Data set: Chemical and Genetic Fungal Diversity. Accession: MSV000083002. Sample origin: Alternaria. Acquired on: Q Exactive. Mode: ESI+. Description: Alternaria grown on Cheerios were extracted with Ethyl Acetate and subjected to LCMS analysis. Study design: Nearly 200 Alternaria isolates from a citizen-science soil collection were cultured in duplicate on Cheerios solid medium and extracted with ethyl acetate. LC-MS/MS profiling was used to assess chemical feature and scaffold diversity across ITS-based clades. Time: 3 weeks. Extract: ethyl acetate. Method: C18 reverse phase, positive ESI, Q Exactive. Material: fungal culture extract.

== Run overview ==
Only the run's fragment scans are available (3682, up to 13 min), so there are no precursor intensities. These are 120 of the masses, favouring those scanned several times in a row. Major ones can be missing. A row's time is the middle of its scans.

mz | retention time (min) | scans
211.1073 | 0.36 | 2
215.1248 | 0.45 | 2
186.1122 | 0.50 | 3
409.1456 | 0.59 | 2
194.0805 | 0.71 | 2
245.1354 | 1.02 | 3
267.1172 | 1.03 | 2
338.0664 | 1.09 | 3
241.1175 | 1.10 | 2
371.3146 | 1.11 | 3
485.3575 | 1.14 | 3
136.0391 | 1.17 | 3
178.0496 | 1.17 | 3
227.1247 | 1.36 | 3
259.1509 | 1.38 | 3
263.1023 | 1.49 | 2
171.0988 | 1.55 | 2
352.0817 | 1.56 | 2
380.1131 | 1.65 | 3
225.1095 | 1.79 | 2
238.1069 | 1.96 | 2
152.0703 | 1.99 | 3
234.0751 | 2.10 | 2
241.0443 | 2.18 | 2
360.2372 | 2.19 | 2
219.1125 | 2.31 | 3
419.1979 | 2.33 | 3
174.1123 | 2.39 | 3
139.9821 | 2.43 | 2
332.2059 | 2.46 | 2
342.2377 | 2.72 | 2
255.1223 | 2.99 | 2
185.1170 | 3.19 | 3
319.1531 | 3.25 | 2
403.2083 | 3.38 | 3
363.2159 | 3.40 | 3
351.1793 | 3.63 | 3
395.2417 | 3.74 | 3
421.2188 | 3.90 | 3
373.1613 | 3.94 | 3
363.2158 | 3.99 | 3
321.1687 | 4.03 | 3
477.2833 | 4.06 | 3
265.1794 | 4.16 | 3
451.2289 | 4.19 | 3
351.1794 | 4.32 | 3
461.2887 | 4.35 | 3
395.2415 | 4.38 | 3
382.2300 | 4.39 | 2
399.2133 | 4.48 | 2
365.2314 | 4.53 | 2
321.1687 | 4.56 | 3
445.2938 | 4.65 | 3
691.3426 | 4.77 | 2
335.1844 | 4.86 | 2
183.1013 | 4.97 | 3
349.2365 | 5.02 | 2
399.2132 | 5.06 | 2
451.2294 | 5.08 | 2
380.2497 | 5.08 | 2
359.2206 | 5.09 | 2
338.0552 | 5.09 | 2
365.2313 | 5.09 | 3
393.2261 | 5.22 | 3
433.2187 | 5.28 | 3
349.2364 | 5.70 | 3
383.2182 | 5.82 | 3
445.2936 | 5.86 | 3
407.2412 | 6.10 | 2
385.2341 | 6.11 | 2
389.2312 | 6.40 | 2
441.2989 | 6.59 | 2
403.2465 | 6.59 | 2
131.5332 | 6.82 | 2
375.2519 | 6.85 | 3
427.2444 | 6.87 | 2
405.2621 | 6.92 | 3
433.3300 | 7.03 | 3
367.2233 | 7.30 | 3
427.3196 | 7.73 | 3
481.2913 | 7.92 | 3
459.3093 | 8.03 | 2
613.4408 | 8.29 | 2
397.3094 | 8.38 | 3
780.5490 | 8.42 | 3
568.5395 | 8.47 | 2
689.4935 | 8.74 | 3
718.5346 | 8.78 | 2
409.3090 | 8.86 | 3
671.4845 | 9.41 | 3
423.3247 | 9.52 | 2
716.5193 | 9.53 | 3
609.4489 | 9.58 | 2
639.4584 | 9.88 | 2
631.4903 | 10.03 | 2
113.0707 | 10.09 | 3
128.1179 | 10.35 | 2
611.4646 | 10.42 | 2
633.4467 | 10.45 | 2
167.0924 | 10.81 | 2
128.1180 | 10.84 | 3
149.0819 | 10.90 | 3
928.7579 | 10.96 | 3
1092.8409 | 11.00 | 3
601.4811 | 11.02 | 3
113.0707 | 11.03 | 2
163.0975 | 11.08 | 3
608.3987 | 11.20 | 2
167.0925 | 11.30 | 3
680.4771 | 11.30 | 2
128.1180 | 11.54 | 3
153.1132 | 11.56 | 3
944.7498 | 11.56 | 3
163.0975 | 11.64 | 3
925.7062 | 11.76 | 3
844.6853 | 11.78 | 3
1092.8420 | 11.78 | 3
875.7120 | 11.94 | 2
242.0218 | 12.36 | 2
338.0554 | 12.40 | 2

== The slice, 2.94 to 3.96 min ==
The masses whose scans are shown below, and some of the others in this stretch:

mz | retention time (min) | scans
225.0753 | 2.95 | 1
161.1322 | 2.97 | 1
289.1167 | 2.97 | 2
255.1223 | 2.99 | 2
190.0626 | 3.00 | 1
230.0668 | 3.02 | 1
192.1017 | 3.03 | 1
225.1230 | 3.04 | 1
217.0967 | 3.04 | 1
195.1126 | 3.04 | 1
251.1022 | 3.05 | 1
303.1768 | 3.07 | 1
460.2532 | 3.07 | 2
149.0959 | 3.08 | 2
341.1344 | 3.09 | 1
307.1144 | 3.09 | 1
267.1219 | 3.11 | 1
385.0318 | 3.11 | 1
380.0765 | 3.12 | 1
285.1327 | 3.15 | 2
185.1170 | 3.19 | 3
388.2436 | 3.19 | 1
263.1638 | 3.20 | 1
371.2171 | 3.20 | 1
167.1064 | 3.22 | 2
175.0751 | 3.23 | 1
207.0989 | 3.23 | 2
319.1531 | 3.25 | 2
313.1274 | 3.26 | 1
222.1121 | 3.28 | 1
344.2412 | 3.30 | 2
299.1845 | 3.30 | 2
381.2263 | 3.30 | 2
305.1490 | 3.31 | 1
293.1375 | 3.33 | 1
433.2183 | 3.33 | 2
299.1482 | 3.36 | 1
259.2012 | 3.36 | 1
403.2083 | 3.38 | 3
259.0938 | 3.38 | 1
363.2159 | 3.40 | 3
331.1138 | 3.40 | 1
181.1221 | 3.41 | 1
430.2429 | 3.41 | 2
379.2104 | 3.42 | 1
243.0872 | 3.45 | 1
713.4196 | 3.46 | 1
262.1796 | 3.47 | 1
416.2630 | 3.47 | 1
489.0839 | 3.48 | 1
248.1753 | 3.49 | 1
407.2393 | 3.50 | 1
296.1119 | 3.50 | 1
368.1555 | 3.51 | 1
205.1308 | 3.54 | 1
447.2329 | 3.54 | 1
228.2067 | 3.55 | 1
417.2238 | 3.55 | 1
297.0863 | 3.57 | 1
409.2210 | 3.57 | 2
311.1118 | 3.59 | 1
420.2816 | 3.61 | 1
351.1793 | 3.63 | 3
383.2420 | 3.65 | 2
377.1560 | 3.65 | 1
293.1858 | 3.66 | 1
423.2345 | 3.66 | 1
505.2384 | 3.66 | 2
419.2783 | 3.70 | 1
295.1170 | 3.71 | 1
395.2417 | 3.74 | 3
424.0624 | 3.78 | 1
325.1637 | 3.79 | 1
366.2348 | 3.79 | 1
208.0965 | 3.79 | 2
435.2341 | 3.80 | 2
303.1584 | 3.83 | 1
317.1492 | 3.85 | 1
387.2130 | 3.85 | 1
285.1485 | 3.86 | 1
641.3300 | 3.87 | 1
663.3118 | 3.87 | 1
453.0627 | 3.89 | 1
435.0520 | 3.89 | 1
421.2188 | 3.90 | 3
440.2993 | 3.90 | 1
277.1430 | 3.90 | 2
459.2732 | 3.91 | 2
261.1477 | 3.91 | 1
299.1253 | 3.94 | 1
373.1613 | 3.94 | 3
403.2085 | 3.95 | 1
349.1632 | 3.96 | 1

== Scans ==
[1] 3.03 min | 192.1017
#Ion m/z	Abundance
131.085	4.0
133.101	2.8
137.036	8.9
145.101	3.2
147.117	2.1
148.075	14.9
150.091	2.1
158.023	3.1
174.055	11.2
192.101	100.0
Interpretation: Best ion formula, uncertain: C11H14NO2+.

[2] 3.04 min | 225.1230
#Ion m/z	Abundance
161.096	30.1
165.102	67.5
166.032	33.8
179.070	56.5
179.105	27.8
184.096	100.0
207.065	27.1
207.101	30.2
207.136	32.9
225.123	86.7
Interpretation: Best ion formula, uncertain: C11H17N2O3+. Estimated probability 0.52.
Fragment ions: 225.123 = precursor; 184.096 = C9H14NO3+ (C2H3N lost); 179.070 = C10H11O3+ (CH6N2 lost); 165.102 = C9H13N2O+ (C2H4O2 lost)

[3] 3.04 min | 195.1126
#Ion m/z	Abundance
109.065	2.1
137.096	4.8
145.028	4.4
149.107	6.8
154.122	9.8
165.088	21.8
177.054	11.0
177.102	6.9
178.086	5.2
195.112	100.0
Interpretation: Ion formula C10H15N2O2+; adduct and structure open. This scan alone may not settle the call.

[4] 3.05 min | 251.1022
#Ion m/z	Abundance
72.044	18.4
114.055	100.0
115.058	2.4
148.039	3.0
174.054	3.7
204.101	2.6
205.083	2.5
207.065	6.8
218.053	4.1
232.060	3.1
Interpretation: Likely formula C12H14N2O4 ([M+H]+, ion C12H15N2O4+). Estimated probability 0.97.
Candidates for C12H14N2O4 [M+H]+, with the chance of each: 3-acetamido-N-(1,3-benzodioxol-5-yl)propanamide, CC(=O)NCCC(=O)Nc1ccc2c(c1)OCO2, p=0.13; other, p=0.87
Fragment ions: 207.065 = C11H11O4+ (CH4N2 lost); 114.055 = C5H8NO2+ (C7H7NO2 lost); 72.044 = C3H6NO+ (C9H9NO3 lost)

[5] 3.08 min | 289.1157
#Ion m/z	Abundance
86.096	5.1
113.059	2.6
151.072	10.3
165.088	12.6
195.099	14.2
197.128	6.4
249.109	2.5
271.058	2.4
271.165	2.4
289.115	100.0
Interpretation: Likely formula C13H18N2O4 ([M+Na]+, ion C13H18N2NaO4+). This ion alone may not settle the call. Estimated probability 0.72.
Fragment ions: 289.115 = precursor; 249.109 = C12H18NaO4+ (CN2 lost); 197.128 = C10H17N2O2+ (C3HNaO2 lost); 195.099 = C9H16NaO3+ (C4H2N2O lost); 165.088 = C8H14NaO2+ (C5H4N2O2 lost); 151.072 = C7H12NaO2+ (C6H6N2O2 lost); 113.059 = C6H9O2+ (C7H9N2NaO2 lost); 86.096 = C5H12N+

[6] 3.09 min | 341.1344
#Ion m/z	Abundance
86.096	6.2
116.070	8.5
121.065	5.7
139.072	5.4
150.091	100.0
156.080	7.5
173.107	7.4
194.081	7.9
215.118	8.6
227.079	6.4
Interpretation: Best ion formula, uncertain: C18H22NaO5+. This scan alone may not settle the call. Much of the strong signal is not assigned to this ion.

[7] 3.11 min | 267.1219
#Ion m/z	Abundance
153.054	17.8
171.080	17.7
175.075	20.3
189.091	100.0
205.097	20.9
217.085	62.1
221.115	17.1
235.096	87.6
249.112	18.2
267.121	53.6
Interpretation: Precursor loses H2O to 249.112, CH4O to 235.096, CH2O2 to 221.115. Low-mass fragments fit 153.054 C8H9O3+.

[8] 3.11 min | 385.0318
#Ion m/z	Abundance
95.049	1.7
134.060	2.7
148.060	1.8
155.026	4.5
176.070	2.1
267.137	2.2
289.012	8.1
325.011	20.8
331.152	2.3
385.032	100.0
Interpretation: Likely formula C14H16Cl2N2O5 ([M+Na]+, ion C14H16Cl2N2NaO5+). This ion alone may not settle the call. Estimated probability 0.72.
Fragment ions: 385.032 = precursor; 325.011 = C12H12Cl2N2NaO3+ (C2H4O2 lost); 176.070 = C10H10NO2+; 155.026 = C8H8ClO+; 148.060 = C5H10NO4+; 134.060 = C8H8NO+; 95.049 = C6H7O+

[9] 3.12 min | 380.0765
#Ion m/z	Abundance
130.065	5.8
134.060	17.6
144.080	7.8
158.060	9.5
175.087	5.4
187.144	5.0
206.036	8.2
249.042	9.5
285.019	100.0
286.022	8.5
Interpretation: Elutes with scan 8, and the two masses fit one molecule, C14H16Cl2N2O5, as [M+Na]+ there and [M+NH4]+ here. That would make the ion C14H20Cl2N3O5+.
Candidates for C14H16Cl2N2O5 [M+NH4]+, with the chance of each: CC(=O)OCC(NC(=O)C(Cl)Cl)C(O)c1ccc(C(N)=O)cc1 (in silico), p=0.13; CC(=O)OCC(NC(=O)C(Cl)Cl)C(O)c1ccc(NC=O)cc1 (in silico), p=0.03; other, p=0.84
Fragment ions: 285.019 = C12H11Cl2N2O2+; 249.042 = C12H10ClN2O2+; 206.036 = C11H9ClNO+; 187.144 = C9H19N2O2+ (C5HCl2NO3 lost); 175.087 = C10H11N2O+; 158.060 = C10H8NO+; 144.080 = C10H10N+; 134.060 = C8H8NO+; 130.065 = C9H8N+

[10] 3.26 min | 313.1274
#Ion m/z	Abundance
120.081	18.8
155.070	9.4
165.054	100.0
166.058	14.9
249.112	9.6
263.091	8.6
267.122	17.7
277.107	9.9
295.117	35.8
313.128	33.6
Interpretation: Formula C15H20O7 ([M+H]+), rings plus double bonds: 6. No structure assigned.
Fragment ions: 313.128 = precursor; 295.117 = C15H19O6+ (H2O lost); 277.107 = C15H17O5+ (2 H2O lost); 267.122 = C14H19O5+ (CH2O2 lost); 263.091 = C14H15O5+; 249.112 = C14H17O4+ (CH2O2 + H2O lost); 165.054 = C9H9O3+ (C6H12O4 lost); 155.070 = C8H11O3+ (C7H10O4 lost)

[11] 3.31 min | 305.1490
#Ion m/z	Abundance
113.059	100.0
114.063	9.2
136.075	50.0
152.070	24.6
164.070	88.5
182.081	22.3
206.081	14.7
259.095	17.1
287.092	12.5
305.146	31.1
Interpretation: Best ion formula, uncertain: C16H21N2O4+. Estimated probability 0.86.
Fragment ions: 305.146 = precursor; 259.095 = C15H15O4+ (CH6N2 lost); 206.081 = C11H12NO3+ (C5H9NO lost); 182.081 = C9H12NO3+ (C7H9NO lost); 164.070 = C9H10NO2+ (C7H11NO2 lost); 152.070 = C8H10NO2+ (C8H11NO2 lost); 136.075 = C8H10NO+ (C8H11NO3 lost); 113.059 = C6H9O2+ (C10H12N2O2 lost)

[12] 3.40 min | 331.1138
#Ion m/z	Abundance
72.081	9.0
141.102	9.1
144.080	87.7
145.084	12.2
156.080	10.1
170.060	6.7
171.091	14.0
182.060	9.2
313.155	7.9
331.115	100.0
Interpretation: Ion formula C16H20NaO6+; adduct and structure open. This scan alone may not settle the call. Much of the strong signal is not assigned to this ion.

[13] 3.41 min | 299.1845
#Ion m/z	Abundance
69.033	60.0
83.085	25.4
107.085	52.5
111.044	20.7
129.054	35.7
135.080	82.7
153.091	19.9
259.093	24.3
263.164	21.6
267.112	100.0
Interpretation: Ion formula C16H27O5+; adduct and structure open. Estimated probability 0.99.
Candidates for C16H26O5 [M+H]+, with the chance of each: Artemether, COC1OC2OC3(C)CCC4C(C)CCC(C1C)C24OO3, p=0.06; CCC(C)C1OC2(C=CC1C)CC(O)CC(CC(=O)O)O2, p=0.04; other, p=0.90
Fragment ions: 263.164 = C16H23O3+ (2 H2O lost); 153.091 = C9H13O2+ (C7H14O3 lost); 135.080 = C9H11O+ (C7H16O4 lost); 129.054 = C6H9O3+ (C10H18O2 lost); 111.044 = C6H7O2+ (C10H20O3 lost); 107.085 = C8H11+ (C8H16O5 lost); 83.085 = C6H11+; 69.033 = C4H5O+

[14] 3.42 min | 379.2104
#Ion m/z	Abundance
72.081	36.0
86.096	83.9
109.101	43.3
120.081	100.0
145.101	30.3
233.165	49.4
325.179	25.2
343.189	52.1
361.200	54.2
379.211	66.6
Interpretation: Precursor loses H2O to 361.200, 2 H2O to 343.189, 3 H2O to 325.179. Low-mass fragments fit 145.101 C11H13+, 120.081 C8H10N+, 109.101 C8H13+, 86.096 C5H12N+, 72.081 C4H10N+.

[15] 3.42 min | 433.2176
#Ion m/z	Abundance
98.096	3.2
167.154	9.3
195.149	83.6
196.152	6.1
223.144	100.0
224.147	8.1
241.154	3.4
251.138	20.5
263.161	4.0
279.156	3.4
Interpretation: Best ion formula, uncertain: C22H34NaO7+. This scan alone may not settle the call.

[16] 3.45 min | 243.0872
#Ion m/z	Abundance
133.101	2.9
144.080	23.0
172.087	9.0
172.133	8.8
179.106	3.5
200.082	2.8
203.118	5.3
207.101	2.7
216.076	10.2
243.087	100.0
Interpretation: Likely lumichrome, Cc1cc2nc3[nH]c(=O)[nH]c(=O)c3nc2cc1C (C12H10N4O2, [M+H]+). Estimated probability 0.88. Likely class: Pteridines and derivatives. This scan alone may not settle the call.
Candidates for C12H10N4O2 [M+H]+, with the chance of each: lumichrome, Cc1cc2nc3[nH]c(=O)[nH]c(=O)c3nc2cc1C, p=0.88; other, p=0.12
Fragment ions: 243.087 = precursor; 216.076 = C11H10N3O2+ (HCN lost); 200.082 = C11H10N3O+ (HNCO lost); 172.087 = C10H10N3+ (C2HNO2 lost); 144.080 = C10H10N+ (C2HN3O2 lost)

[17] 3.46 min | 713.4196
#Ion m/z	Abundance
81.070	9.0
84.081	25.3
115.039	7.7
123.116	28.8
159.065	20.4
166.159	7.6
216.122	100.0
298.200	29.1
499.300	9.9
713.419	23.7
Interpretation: Best ion formula, uncertain: C36H61N2O12+. Estimated probability 0.67.
Fragment ions: 713.419 = precursor; 499.300 = C25H43N2O8+; 298.200 = C16H28NO4+; 216.122 = C10H18NO4+; 166.159 = C11H20N+; 159.065 = C7H11O4+; 123.116 = C9H15+; 115.039 = C5H7O3+; 84.081 = C5H10N+; 81.070 = C6H9+

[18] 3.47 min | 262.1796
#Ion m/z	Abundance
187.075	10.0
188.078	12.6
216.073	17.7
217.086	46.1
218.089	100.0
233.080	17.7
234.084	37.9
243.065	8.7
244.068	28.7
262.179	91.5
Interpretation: Ion formula C16H24NO2+; adduct and structure open. This ion alone may not settle the call. Much of the strong signal is not assigned to this ion.

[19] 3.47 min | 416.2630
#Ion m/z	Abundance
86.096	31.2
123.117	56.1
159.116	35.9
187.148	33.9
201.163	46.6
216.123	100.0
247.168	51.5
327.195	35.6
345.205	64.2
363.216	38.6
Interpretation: Best ion formula, uncertain: C21H38NO7+. Estimated probability 0.78.
Fragment ions: 363.216 = C21H31O5+ (2 H2O + NH3 lost); 345.205 = C21H29O4+; 327.195 = C21H27O3+; 216.123 = C10H18NO4+; 201.163 = C15H21+; 187.148 = C14H19+; 159.116 = C12H15+; 123.117 = C9H15+

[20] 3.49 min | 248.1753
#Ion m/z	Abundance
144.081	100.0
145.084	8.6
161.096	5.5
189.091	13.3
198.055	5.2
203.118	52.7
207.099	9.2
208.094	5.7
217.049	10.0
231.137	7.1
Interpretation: [M+NH4]+ of C14H18N2O; a weak lead is tryptamine-C4:0, CCCC(=O)NCCc1c[nH]c2ccccc12 or something close to it. Estimated probability 0.53.
Fragment ions: 203.118 = C12H15N2O+ (C2H7N lost); 161.096 = C11H13O+ (C3H9N3 lost); 144.081 = C10H10N+ (C4H12N2O lost)

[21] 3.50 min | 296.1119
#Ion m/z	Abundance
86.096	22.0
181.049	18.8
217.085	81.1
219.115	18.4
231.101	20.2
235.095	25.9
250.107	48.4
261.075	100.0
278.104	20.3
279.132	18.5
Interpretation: Likely formula C14H17NO6 ([M+H]+, ion C14H18NO6+). This scan alone may not settle the call. Estimated probability 0.82.
Fragment ions: 261.075 = C14H13O5+ (H2O + NH3 lost); 250.107 = C13H16NO4+ (CH2O2 lost); 235.095 = C13H15O4+ (CH3NO2 lost); 217.085 = C13H13O3+ (CH5NO3 lost); 181.049 = C9H9O4+ (C5H9NO2 lost); 86.096 = C5H12N+

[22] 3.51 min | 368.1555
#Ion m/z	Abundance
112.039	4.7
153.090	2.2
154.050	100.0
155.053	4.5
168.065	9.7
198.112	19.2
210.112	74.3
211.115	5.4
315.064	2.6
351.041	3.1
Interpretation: Low-mass fragments fit 168.065 C8H10NO3+, 154.050 C7H8NO3+.

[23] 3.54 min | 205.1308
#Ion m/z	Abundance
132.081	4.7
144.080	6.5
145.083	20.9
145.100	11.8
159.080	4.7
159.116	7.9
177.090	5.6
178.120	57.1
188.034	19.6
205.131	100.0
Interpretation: Best ion formula, uncertain: C10H18N2NaO+. This scan alone may not settle the call.

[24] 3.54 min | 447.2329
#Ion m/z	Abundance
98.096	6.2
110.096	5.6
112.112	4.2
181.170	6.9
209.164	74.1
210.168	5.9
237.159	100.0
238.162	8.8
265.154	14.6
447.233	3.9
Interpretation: Tentative formulas, best first: C20H35N2O9+ 0.71. If C20H35N2O9+: peaks explained: 265.154 C14H21N2O3+, 237.159 C13H21N2O2+, 209.164 C12H21N2O+, 181.170 C11H21N2+, 112.112 C7H14N+, 110.096 C7H12N+, 98.096 C6H12N+.

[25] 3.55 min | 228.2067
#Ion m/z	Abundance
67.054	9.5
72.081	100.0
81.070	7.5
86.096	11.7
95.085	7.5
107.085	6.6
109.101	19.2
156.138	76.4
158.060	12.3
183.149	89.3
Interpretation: Ion formula C12H26N3O+; adduct and structure open. This scan alone may not settle the call. Estimated probability 0.94.
Fragment ions: 183.149 = C10H19N2O+ (C2H7N lost); 156.138 = C9H18NO+ (C3H8N2 lost); 109.101 = C8H13+ (C4H13N3O lost); 107.085 = C8H11+; 95.085 = C7H11+ (C5H15N3O lost); 86.096 = C5H12N+ (C7H14N2O lost); 81.070 = C6H9+ (C6H17N3O lost); 72.081 = C4H10N+ (C8H16N2O lost); 67.054 = C5H7+ (C7H19N3O lost)

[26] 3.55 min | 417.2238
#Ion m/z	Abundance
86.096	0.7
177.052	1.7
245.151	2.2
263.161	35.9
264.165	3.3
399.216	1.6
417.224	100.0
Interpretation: Likely formula C22H34O6 ([M+Na]+, ion C22H34NaO6+). Estimated probability 0.89.
Fragment ions: 417.224 = precursor; 263.161 = C14H24NaO3+ (C8H10O3 lost); 245.151 = C14H22NaO2+ (C8H12O4 lost); 177.052 = C8H10NaO3+

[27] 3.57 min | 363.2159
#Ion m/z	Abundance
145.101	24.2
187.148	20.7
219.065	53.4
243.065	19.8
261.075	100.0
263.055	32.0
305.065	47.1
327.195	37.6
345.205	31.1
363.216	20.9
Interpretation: Likely formula C21H30O5 ([M+H]+, ion C21H31O5+). Estimated probability 0.83.
Fragment ions: 363.216 = precursor; 345.205 = C21H29O4+ (H2O lost); 327.195 = C21H27O3+ (2 H2O lost); 219.065 = C12H11O4+ (C9H20O lost); 187.148 = C14H19+ (C7H12O5 lost); 145.101 = C11H13+

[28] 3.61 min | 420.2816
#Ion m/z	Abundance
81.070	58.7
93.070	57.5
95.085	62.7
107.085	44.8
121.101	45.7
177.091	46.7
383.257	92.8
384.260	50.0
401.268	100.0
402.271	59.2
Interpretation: Best ion formula, uncertain: C25H39O5+. What was isolated is the M+1 isotope of that ion. Estimated probability 0.51.

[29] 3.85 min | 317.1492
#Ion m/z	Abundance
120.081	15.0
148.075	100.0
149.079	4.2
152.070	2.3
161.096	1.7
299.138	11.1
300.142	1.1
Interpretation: Best ion formula, uncertain: C17H21N2O4+. Estimated probability 0.81.
Fragment ions: 299.138 = C17H19N2O3+ (H2O lost); 148.075 = C9H10NO+ (C8H11NO3 lost); 120.081 = C8H10N+ (C9H11NO4 lost)

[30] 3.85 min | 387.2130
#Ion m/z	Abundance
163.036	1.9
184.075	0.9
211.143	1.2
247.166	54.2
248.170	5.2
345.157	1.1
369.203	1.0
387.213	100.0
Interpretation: Likely formula C21H32O5 ([M+Na]+, ion C21H32NaO5+). Estimated probability 0.98.
Candidates for C21H32O5 [M+Na]+, with the chance of each: Talarolutin B, CC1CC(=O)C2=C(O1)OC1(C)CCC3C(C)(C)C(O)CC(O)C3(C)C1C2, p=0.22; Tricycloalternarene 6a, CC(CCC(O)C(C)(C)O)C1=CCC2(C)OC3=C(CC12)C(=O)CCC3O, p=0.11; Tricycloalternarene E, CC(CO)CCCC(C)C1=CCC2(C)OC3=C(CC12O)C(=O)C(O)CC3, p=0.11; Tricycloalternarene 6b, CC(CCC(O)C(C)(C)O)C1=CCC2(C)OC3=C(CC12)C(=O)C(O)CC3, p=0.08; other, p=0.48
Fragment ions: 387.213 = precursor; 247.166 = C14H24NaO2+ (C7H8O3 lost)

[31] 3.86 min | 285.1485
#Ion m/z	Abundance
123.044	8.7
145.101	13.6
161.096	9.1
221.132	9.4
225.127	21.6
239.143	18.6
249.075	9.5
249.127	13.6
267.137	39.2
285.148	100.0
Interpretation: Ion formula C18H21O3+; adduct and structure open. Estimated probability 1.00.
Fragment ions: 285.148 = precursor; 267.137 = C18H19O2+ (H2O lost); 249.127 = C18H17O+ (2 H2O lost); 239.143 = C17H19O+ (CH2O2 lost); 225.127 = C16H17O+ (C2H4O2 lost); 221.132 = C17H17+ (CH2O2 + H2O lost); 161.096 = C11H13O+ (C7H8O2 lost); 145.101 = C11H13+ (C7H8O3 lost); 123.044 = C7H7O2+ (C11H14O lost)

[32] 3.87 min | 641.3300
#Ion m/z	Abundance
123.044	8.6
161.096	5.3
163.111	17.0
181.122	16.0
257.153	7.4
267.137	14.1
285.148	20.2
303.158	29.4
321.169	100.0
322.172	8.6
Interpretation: Ion formula C36H49O10+; adduct and structure open. Estimated probability 0.93.
Fragment ions: 321.169 = C18H25O5+; 303.158 = C18H23O4+; 285.148 = C18H21O3+; 267.137 = C18H19O2+; 257.153 = C17H21O2+; 181.122 = C11H17O2+; 163.111 = C11H15O+; 161.096 = C11H13O+; 123.044 = C7H7O2+

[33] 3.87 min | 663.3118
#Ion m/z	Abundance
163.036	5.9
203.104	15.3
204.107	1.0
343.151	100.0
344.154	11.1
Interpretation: Ion formula C36H48NaO10+; adduct and structure open. Estimated probability 0.92.
Fragment ions: 343.151 = C18H24NaO5+; 203.104 = C11H16NaO2+; 163.036 = C7H8NaO3+

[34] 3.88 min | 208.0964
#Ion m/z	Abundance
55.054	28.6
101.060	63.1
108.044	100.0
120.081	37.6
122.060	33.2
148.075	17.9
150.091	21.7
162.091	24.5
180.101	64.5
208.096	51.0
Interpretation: Ion formula C11H14NO3+; adduct and structure open. Estimated probability 0.99.
Candidates, with the chance of each: 5-[2-formyl-5-(hydroxymethyl)pyrrol-1-yl]pentanoic acid, O=Cc1ccc(CO)n1CCCCC(=O)O as [M+H-H2O]+ (in silico), p=0.06; CC(C)C1C(=O)OCc2ccc(C=O)n21 as [M+H]+, p=0.06; CC(CC(=O)O)Cn1c(C=O)ccc1CO as [M+H-H2O]+ (in silico), p=0.03; other, p=0.85
Fragment ions: 208.096 = precursor; 180.101 = C10H14NO2+ (CO lost); 162.091 = C10H12NO+ (CH2O2 lost); 150.091 = C9H12NO+ (C2H2O2 lost); 148.075 = C9H10NO+ (C2H4O2 lost); 122.060 = C7H8NO+ (C4H6O2 lost); 120.081 = C8H10N+ (C3H4O3 lost); 108.044 = C6H6NO+ (C5H8O2 lost); 101.060 = C5H9O2+ (C6H5NO lost); 55.054 = C4H7+ (C7H7NO3 lost)

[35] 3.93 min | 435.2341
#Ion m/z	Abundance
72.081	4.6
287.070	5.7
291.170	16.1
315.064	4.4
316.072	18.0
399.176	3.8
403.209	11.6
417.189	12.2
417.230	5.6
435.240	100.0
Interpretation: Low-mass fragments fit 72.081 C4H10N+.

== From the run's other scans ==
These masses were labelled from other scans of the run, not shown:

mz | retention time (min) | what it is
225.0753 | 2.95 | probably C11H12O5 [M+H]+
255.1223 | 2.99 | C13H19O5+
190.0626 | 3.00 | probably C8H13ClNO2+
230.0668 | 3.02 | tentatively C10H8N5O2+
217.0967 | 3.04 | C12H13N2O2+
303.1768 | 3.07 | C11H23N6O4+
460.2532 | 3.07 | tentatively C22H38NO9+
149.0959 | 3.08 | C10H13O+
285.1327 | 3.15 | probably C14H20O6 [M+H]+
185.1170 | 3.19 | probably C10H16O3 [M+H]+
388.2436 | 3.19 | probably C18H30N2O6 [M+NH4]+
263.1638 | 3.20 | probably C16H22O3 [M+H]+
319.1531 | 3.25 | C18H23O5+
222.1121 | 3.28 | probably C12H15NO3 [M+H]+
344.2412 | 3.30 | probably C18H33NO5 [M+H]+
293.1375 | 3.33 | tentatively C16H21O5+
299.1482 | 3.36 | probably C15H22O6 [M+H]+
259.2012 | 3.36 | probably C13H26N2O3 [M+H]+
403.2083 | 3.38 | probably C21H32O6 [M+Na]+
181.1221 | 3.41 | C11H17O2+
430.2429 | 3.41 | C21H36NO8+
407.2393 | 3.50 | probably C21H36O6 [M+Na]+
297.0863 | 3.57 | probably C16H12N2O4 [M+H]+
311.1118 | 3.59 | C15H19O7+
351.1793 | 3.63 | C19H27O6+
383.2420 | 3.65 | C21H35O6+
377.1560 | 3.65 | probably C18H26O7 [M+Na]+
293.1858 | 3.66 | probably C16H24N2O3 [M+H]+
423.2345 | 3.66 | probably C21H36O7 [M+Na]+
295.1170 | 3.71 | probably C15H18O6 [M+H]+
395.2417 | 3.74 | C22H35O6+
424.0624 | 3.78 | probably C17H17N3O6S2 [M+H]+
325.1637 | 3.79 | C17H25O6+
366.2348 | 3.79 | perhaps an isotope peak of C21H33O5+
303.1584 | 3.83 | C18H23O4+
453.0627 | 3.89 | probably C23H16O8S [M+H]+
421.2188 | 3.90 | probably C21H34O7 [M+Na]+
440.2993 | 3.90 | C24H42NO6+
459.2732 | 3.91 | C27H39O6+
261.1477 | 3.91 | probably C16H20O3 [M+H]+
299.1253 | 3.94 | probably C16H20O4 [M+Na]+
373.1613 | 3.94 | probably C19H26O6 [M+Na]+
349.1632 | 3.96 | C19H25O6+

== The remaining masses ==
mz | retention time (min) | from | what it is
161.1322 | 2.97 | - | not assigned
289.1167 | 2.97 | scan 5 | probably C13H18N2O4 [M+Na]+
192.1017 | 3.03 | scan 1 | tentatively C11H14NO2+
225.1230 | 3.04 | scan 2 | tentatively C11H17N2O3+
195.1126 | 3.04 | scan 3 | probably C10H15N2O2+
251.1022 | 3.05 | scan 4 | probably C12H14N2O4 [M+H]+
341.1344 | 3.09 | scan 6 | tentatively C18H22NaO5+ (the spectrum may be mixed)
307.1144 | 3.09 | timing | probably [M+Na]+ of the molecule that gives 285.1327 (C14H20O6)
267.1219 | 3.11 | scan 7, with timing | probably [M+H-H2O]+ of the molecule that gives 285.1327 (C14H20O6)
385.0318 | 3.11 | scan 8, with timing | probably [M+Na]+ of the molecule that gives 380.0765 (C14H16Cl2N2O5)
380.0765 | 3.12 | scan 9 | probably C14H16Cl2N2O5 [M+NH4]+
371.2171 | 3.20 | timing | probably [M+H]+ of the molecule that gives 388.2436 (C18H30N2O6)
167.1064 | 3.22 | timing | probably [M+H-H2O]+ of the molecule that gives 185.1170 (C10H16O3)
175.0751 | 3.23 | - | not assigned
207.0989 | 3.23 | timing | probably [M+Na]+ of the molecule that gives 185.1170 (C10H16O3)
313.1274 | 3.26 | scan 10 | probably C15H20O7 [M+H]+
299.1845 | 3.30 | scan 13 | C16H27O5+
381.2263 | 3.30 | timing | probably [M+H]+ of the molecule that gives 403.2083 (C21H32O6)
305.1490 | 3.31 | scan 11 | tentatively C16H21N2O4+
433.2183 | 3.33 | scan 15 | tentatively C22H34NaO7+
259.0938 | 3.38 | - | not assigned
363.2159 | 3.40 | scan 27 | probably C21H30O5 [M+H]+
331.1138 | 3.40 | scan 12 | probably C16H20NaO6+ (the spectrum may be mixed)
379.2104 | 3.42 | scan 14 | not assigned
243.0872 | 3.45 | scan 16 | likely lumichrome, C12H10N4O2 [M+H]+
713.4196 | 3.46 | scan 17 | tentatively C36H61N2O12+
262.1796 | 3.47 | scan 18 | probably C16H24NO2+ (the spectrum may be mixed)
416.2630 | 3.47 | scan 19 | tentatively C21H38NO7+
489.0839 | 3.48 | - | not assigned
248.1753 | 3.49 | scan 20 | tentatively tryptamine-C4:0 or an isomer, C14H18N2O [M+NH4]+
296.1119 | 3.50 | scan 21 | probably C14H17NO6 [M+H]+
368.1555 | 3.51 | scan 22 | not assigned
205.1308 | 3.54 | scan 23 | tentatively C10H18N2NaO+
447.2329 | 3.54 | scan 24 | not assigned
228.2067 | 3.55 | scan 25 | probably C12H26N3O+
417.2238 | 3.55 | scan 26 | probably C22H34O6 [M+Na]+
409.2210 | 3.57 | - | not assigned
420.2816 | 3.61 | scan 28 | perhaps an isotope peak of C25H39O5+
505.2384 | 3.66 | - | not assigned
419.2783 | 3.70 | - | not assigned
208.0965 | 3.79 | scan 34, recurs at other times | C11H14NO3+ (perhaps background, or a peak's tail)
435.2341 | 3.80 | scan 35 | not assigned
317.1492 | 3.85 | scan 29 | tentatively C17H21N2O4+
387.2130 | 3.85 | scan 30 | probably C21H32O5 [M+Na]+
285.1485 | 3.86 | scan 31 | C18H21O3+
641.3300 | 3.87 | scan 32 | C36H49O10+
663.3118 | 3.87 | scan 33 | C36H48NaO10+
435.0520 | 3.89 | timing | probably [M+H-H2O]+ of the molecule that gives 453.0627 (C23H16O8S)
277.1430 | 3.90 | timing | probably [M+H]+ of the molecule that gives 299.1253 (C16H20O4)
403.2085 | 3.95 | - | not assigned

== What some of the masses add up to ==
- At 3.12 min, 2 masses probably come from one molecule, C14H16Cl2N2O5: 380.0765 [M+NH4]+ and 385.0318 [M+Na]+.
- At 3.15 min, 3 masses probably come from one molecule, C14H20O6: 285.1327 [M+H]+, 307.1144 [M+Na]+ and 267.1219 [M+H-H2O]+.
- At 3.19 min, 3 masses probably come from one molecule, C10H16O3: 185.1170 [M+H]+, 207.0989 [M+Na]+ and 167.1064 [M+H-H2O]+.
- At 3.19 min, 2 masses probably come from one molecule, C18H30N2O6: 388.2436 [M+NH4]+ and 371.2171 [M+H]+.
- At 3.38 min, 2 masses probably come from one molecule, C21H32O6: 403.2083 [M+Na]+ and 381.2263 [M+H]+.
- At 3.89 min, 2 masses probably come from one molecule, C23H16O8S: 453.0627 [M+H]+ and 435.0520 [M+H-H2O]+.
- At 3.94 min, 2 masses probably come from one molecule, C16H20O4: 299.1253 [M+Na]+ and 277.1430 [M+H]+.